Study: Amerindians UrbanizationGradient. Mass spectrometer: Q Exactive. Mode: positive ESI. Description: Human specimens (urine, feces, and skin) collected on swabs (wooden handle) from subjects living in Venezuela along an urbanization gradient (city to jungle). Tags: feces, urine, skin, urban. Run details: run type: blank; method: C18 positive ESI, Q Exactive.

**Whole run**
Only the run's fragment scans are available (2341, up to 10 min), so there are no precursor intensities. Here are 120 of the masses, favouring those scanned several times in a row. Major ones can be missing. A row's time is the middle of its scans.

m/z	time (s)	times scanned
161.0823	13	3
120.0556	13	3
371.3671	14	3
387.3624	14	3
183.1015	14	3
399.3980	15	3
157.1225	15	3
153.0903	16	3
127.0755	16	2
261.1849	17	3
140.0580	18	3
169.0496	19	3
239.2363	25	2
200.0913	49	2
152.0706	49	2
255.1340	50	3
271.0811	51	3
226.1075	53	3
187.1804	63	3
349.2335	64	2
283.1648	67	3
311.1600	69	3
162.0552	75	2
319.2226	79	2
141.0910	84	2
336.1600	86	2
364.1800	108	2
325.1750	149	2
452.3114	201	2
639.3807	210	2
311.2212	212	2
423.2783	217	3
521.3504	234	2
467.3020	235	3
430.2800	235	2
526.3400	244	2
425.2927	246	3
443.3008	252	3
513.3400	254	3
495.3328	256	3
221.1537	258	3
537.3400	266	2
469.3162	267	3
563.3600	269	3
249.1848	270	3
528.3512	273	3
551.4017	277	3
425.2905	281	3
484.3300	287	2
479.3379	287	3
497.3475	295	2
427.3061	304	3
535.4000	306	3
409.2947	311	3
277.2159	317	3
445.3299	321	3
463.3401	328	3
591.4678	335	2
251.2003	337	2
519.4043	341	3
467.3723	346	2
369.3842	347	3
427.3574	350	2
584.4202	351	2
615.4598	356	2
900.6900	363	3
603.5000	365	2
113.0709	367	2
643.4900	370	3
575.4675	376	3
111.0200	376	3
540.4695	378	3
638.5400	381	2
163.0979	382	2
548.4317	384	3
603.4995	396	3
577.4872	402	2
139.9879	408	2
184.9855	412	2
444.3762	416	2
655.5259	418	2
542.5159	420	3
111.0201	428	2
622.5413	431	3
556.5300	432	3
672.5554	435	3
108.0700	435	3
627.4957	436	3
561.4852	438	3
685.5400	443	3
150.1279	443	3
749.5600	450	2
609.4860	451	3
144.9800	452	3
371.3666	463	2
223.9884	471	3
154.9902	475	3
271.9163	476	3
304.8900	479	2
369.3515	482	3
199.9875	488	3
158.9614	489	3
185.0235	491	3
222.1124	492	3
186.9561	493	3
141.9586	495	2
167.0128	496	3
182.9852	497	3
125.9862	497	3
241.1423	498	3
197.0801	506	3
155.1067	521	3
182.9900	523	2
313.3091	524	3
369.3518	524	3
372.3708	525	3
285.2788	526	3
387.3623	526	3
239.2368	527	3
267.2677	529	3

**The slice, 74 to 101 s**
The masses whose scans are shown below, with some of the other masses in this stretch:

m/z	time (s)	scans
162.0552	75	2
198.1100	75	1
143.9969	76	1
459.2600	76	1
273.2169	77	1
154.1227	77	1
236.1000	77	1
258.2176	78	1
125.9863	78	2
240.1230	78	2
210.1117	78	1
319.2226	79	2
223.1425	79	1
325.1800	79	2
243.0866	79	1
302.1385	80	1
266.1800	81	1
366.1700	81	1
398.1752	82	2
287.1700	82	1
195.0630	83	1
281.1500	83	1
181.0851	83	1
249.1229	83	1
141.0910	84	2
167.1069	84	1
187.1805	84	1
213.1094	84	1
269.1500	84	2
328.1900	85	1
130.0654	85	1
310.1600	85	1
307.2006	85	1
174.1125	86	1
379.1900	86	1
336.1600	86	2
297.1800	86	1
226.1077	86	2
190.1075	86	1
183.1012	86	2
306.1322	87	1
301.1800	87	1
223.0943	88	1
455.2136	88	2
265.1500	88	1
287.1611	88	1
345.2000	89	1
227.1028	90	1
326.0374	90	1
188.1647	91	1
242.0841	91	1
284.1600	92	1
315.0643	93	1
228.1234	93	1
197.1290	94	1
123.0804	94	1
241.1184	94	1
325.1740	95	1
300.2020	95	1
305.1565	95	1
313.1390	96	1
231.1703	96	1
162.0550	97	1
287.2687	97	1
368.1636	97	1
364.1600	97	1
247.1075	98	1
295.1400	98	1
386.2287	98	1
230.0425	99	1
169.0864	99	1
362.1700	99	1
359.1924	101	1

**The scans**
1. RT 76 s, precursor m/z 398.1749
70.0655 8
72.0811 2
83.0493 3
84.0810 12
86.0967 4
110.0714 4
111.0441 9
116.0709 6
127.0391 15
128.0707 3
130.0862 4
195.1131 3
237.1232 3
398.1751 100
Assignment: Low-mass fragments fit 116.0709 C5H10NO2+, 86.0967 C5H12N+, 84.0810 C5H10N+, 72.0811 C4H10N+, 70.0655 C4H8N+. Ranked ion formulas (unconfirmed): C18H28N3O5S+ 0.15.

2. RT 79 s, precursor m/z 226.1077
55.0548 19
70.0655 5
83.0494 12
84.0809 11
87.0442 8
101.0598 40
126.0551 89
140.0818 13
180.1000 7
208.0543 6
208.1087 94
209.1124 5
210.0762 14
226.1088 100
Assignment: Ion C11H16NO4+, likely [M+H]+ of C11H15NO4; structure open. Confidence 0.85.

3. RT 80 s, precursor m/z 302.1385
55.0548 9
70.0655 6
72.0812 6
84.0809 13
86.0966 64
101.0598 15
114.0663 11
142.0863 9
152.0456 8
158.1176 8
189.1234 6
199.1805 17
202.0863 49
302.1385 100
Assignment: Low-mass fragments fit 86.0966 C5H12N+, 84.0809 C5H10N+, 72.0812 C4H10N+, 70.0655 C4H8N+, 55.0548 C4H7+.

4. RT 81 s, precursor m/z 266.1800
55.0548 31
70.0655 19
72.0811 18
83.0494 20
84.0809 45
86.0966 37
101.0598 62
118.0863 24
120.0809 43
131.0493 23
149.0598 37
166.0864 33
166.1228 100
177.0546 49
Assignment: Low-mass fragments fit 118.0863 C5H12NO2+, 86.0966 C5H12N+, 72.0811 C4H10N+, 55.0548 C4H7+.

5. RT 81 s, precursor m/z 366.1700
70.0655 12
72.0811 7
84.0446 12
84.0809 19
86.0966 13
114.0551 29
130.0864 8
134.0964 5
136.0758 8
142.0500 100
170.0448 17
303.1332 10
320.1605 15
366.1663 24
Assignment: Low-mass fragments fit 142.0500 C6H8NO3+, 114.0551 C5H8NO2+, 86.0966 C5H12N+, 84.0809 C5H10N+, 84.0446 C4H6NO+. Ranked ion formulas (unconfirmed): C22H24NO4+ 0.68. The first would be C22H23NO4 as [M+H]+.

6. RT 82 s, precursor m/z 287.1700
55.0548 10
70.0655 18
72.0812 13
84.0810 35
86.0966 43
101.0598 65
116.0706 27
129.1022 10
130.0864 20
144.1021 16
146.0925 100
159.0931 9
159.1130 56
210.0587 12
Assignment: Low-mass fragments fit 116.0706 C5H10NO2+, 86.0966 C5H12N+, 84.0810 C5H10N+, 72.0812 C4H10N+, 70.0655 C4H8N+.

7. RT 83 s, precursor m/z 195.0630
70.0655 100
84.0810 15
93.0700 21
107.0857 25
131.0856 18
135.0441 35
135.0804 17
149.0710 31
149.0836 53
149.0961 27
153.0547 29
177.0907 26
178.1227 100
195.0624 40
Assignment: Low-mass fragments fit 93.0700 C7H9+.

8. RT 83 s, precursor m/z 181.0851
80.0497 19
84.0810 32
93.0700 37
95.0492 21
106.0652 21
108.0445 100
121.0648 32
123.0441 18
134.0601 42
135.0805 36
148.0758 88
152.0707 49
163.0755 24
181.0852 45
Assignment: Precursor loses H2O to 163.0755, CH2O2 to 135.0805, C2H4O2 to 121.0648. Low-mass fragments fit 106.0652 C7H8N+, 93.0700 C7H9+.

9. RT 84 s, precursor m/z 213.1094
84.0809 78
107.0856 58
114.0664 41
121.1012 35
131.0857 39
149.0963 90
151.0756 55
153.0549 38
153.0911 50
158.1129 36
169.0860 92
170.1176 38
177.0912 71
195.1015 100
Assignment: Low-mass fragments fit 84.0809 C5H10N+.

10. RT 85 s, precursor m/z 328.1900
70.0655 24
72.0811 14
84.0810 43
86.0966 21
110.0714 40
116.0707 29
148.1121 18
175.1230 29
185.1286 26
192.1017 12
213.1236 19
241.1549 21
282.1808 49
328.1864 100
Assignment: Low-mass fragments fit 148.1121 C10H14N+, 116.0707 C5H10NO2+, 86.0966 C5H12N+, 84.0810 C5H10N+, 70.0655 C4H8N+.

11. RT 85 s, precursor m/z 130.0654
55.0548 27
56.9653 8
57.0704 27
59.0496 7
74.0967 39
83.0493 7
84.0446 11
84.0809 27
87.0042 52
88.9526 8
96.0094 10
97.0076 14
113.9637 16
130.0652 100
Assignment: Ion formula probably C9H8N+. A better scan would help confirm this.

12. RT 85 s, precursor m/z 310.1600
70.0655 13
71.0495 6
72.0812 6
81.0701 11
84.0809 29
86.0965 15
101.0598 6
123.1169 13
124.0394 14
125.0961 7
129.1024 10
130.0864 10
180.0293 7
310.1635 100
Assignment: Low-mass fragments fit 123.1169 C9H15+, 86.0965 C5H12N+, 84.0809 C5H10N+, 81.0701 C6H9+, 70.0655 C4H8N+.

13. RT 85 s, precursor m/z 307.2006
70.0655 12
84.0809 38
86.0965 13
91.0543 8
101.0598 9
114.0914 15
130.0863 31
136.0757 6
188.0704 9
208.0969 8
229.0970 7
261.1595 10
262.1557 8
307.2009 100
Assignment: Precursor loses C2H6O to 261.1595. Ion formula probably C17H27N2O3+. A better scan would help confirm this. Confidence 0.62.

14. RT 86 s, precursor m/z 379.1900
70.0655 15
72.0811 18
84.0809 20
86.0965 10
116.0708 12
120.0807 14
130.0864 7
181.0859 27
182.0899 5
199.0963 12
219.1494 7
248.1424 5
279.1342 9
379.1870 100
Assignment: Low-mass fragments fit 120.0807 C8H10N+, 116.0708 C5H10NO2+, 84.0809 C5H10N+, 72.0811 C4H10N+, 70.0655 C4H8N+. Ranked ion formulas (unconfirmed): C16H31N2O6S+ 0.43.

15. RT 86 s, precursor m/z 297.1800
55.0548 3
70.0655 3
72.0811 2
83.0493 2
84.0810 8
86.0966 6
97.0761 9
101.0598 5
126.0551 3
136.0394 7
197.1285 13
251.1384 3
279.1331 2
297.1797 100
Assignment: Precursor loses C2H6O to 251.1384. Low-mass fragments fit 97.0761 C5H9N2+, 86.0966 C5H12N+, 84.0810 C5H10N+, 70.0655 C4H8N+, 55.0548 C4H7+. Ranked ion formulas (unconfirmed): C15H25N2O4+ 0.85. The first would be C15H24N2O4 as [M+H]+.

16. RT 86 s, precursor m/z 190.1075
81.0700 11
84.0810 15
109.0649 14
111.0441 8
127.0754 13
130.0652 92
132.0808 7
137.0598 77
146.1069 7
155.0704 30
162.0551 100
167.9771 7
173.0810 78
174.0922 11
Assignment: Precursor loses NH3 to 173.0810, H2O + NH3 to 155.0704. Ion C8H16NO4+, likely [M+NH4]+ of C8H12O4; structure open. Confidence 0.84.

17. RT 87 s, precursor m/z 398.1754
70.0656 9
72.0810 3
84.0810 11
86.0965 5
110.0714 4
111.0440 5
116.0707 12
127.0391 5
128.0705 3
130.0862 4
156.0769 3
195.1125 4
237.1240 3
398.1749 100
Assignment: Low-mass fragments fit 116.0707 C5H10NO2+, 86.0965 C5H12N+, 84.0810 C5H10N+, 72.0810 C4H10N+, 70.0656 C4H8N+.

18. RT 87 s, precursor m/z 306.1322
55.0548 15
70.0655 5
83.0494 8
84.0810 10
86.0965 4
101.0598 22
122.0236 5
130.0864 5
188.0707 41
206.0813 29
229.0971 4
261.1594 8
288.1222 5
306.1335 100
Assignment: Precursor loses H2O to 288.1222. Ion formula probably C14H21NNaO5+. This ion alone may not settle the call. Confidence 0.71.

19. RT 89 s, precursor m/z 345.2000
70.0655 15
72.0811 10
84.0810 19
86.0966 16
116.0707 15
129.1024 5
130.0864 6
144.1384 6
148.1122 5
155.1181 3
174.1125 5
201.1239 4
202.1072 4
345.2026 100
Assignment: Low-mass fragments fit 116.0707 C5H10NO2+, 86.0966 C5H12N+, 84.0810 C5H10N+, 72.0811 C4H10N+, 70.0655 C4H8N+. Ranked ion formulas (unconfirmed): C16H29N2O6+ 0.08.

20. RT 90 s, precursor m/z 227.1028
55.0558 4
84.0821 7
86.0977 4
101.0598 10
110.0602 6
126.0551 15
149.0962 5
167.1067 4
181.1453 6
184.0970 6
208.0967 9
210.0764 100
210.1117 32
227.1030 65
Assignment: Precursor loses NH3 to 210.0764. Ion C10H15N2O4+, likely [M+H]+ of C10H14N2O4; structure open. Confidence 0.73.
Possible structures for C10H14N2O4 [M+H]+ (probability):
  Porphobilinogen, NCc1[nH]cc(CCC(=O)O)c1CC(=O)O 0.07
  5-amino-2-(furan-2-ylmethylamino)-5-oxopentanoic acid, NC(=O)CCC(NCc1ccco1)C(=O)O 0.04
  none of these 0.89

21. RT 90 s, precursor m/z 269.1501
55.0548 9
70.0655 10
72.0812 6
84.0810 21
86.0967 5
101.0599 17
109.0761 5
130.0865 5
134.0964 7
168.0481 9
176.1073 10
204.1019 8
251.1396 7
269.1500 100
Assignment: Precursor loses H2O to 251.1396. Ion C13H21N2O4+, likely [M+H]+ of C13H20N2O4; structure open. Confidence 0.74. Class: Carboxylic acids and derivatives. A better scan would help confirm this.

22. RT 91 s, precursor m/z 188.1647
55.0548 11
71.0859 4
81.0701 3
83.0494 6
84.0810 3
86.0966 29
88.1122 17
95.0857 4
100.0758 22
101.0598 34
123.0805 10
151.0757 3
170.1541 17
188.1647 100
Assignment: Ion C10H22NO2+, likely [M+H]+ of C10H21NO2; structure open. Confidence 0.93.

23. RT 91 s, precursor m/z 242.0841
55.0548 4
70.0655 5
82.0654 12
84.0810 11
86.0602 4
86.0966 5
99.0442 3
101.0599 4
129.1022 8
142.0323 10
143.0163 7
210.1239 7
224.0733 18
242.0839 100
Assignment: Precursor loses H2O to 224.0733. Low-mass fragments fit 86.0966 C5H12N+, 84.0810 C5H10N+, 82.0654 C5H8N+, 70.0655 C4H8N+, 55.0548 C4H7+. Ranked ion formulas (unconfirmed): C11H16NO3S+ 0.84. The first would be C11H15NO3S as [M+H]+.

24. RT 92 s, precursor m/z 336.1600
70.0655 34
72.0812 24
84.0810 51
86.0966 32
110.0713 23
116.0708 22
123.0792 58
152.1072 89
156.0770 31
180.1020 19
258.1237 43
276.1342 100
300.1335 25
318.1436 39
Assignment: Low-mass fragments fit 116.0708 C5H10NO2+, 86.0966 C5H12N+, 84.0810 C5H10N+, 72.0812 C4H10N+, 70.0655 C4H8N+.

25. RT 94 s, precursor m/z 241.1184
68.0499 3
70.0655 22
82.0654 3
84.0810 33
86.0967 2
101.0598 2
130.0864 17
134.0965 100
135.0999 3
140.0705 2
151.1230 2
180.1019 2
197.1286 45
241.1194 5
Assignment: Ion C11H17N2O4+, likely [M+H]+ of C11H16N2O4; structure open. Confidence 0.90. Class: Carboxylic acids and derivatives.
Possible structures for C11H16N2O4 [M+H]+ (probability):
  NC(CCCCn1cccc1C(=O)O)C(=O)O (in silico) 0.12
  none of these 0.88

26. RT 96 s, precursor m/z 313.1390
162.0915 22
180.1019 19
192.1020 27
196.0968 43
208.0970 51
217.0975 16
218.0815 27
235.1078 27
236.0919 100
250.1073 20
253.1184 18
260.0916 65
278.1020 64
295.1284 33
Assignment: Ion C14H21N2O6+, likely [M+H]+ of C14H20N2O6; structure open. Confidence 0.81.

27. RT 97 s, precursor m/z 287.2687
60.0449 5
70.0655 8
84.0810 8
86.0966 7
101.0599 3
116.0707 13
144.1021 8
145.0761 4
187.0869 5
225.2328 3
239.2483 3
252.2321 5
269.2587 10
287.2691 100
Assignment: Ion C16H35N2O2+, likely [M+H]+ of C16H34N2O2; structure open. Confidence 0.87.

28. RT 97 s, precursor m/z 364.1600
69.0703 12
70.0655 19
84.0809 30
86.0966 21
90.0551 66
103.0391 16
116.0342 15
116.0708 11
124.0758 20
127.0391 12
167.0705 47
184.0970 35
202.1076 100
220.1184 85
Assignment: The ion is C15H26NO9+. Confidence 1.00.

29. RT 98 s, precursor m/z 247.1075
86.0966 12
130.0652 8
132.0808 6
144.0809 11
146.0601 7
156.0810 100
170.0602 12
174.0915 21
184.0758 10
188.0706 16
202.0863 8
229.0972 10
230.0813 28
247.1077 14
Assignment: Ion C13H15N2O3+, likely [M+H]+ of C13H14N2O3; structure open. Confidence 0.95.
Possible structures for C13H14N2O3 [M+H]+ (probability):
  O=C(O)C1Cc2c([nH]c3ccccc23)C(CO)N1 0.43
  2-amino-5-(1H-indol-3-yl)-4-oxopentanoic acid, NC(CC(=O)Cc1c[nH]c2ccccc12)C(=O)O 0.04
  none of these 0.53

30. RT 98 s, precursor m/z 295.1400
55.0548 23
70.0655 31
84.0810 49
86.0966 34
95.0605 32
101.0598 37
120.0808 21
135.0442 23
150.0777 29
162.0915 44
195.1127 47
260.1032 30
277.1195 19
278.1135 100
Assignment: Ion C13H19N4O4+, likely [M+H]+ of C13H18N4O4; structure open. Confidence 0.77.

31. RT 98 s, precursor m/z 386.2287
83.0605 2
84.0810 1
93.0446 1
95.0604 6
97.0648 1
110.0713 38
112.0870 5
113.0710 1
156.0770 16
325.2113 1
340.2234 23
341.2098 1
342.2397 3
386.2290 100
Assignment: Ion formula probably C18H32N3O6+. Confidence 0.89. Class: Carboxylic acids and derivatives.

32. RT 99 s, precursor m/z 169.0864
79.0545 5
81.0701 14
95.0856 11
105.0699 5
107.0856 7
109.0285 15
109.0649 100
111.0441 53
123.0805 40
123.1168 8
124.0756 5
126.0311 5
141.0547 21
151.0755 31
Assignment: The ion is C9H13O3+. Confidence 1.00.
Possible structures for C9H12O3 [M+H]+ (probability):
  3-methyl-2-(3-oxobutyl)-2H-furan-5-one, CC(=O)CCC1OC(=O)C=C1C 0.14
  Epoxyoxophorone, CC1(C)CC(=O)C2OC2(C)C1=O 0.04
  2-(3-oxobutyl)cyclopentane-1,3-dione, CC(=O)CCC1C(=O)CCC1=O 0.03
  CC(=O)CCC1=C(C)COC1=O (in silico) 0.03
  none of these 0.76

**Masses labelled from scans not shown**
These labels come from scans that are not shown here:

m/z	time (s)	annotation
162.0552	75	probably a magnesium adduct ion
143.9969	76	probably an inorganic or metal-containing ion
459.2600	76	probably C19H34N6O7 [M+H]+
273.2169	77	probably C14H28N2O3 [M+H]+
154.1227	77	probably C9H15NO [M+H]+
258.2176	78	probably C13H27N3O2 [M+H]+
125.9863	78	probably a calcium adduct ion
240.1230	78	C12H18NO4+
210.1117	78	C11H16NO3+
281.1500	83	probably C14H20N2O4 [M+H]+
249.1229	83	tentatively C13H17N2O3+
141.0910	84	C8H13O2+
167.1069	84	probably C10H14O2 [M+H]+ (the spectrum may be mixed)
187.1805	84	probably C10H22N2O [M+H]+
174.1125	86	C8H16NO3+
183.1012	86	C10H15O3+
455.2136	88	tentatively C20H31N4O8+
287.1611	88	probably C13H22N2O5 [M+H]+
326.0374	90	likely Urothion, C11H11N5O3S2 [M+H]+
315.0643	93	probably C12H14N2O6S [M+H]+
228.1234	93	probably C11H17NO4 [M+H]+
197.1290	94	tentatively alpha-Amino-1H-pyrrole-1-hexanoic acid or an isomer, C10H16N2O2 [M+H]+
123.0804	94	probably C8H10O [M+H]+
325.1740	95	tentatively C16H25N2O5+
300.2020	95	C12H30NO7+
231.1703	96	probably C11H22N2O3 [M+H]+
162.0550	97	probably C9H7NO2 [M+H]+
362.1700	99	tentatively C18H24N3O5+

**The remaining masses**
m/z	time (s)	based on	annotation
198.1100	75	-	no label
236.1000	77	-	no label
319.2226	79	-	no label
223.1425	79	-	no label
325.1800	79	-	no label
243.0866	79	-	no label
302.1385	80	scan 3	no label
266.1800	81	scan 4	no label
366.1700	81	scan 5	no label
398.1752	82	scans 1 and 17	no label
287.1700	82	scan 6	no label
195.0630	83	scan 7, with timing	probably [M+Na]+ of the molecule that gives 190.1075 (C8H12O4)
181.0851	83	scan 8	no label
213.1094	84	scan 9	no label
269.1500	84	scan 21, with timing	probably [M+H-H2O]+ of the molecule that gives 287.1611 (C13H22N2O5)
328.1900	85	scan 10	no label
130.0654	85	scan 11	tentatively C9H8N+
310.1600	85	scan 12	no label
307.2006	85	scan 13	tentatively C17H27N2O3+
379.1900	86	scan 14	no label
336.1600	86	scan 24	no label
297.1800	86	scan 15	no label
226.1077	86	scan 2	probably C11H15NO4 [M+H]+
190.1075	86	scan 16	probably C8H12O4 [M+NH4]+
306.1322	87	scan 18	tentatively C14H21NNaO5+
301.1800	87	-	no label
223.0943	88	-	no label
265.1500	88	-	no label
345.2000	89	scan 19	no label
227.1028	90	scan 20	probably C10H14N2O4 [M+H]+
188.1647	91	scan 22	probably C10H21NO2 [M+H]+
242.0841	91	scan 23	no label
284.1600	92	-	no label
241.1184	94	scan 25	probably C11H16N2O4 [M+H]+
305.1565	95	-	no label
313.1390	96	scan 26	probably C14H20N2O6 [M+H]+
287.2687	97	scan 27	probably C16H34N2O2 [M+H]+
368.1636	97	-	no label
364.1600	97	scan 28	C15H26NO9+
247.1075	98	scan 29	probably C13H14N2O3 [M+H]+
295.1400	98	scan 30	probably C13H18N4O4 [M+H]+
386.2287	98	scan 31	tentatively C18H32N3O6+
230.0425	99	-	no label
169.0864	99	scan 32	C9H13O3+
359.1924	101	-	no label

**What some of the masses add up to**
- At 86 s, 2 masses probably come from one molecule, C8H12O4: 190.1075 [M+NH4]+ and 195.0630 [M+Na]+.
- At 88 s, 2 masses probably come from one molecule, C13H22N2O5: 287.1611 [M+H]+ and 269.1500 [M+H-H2O]+.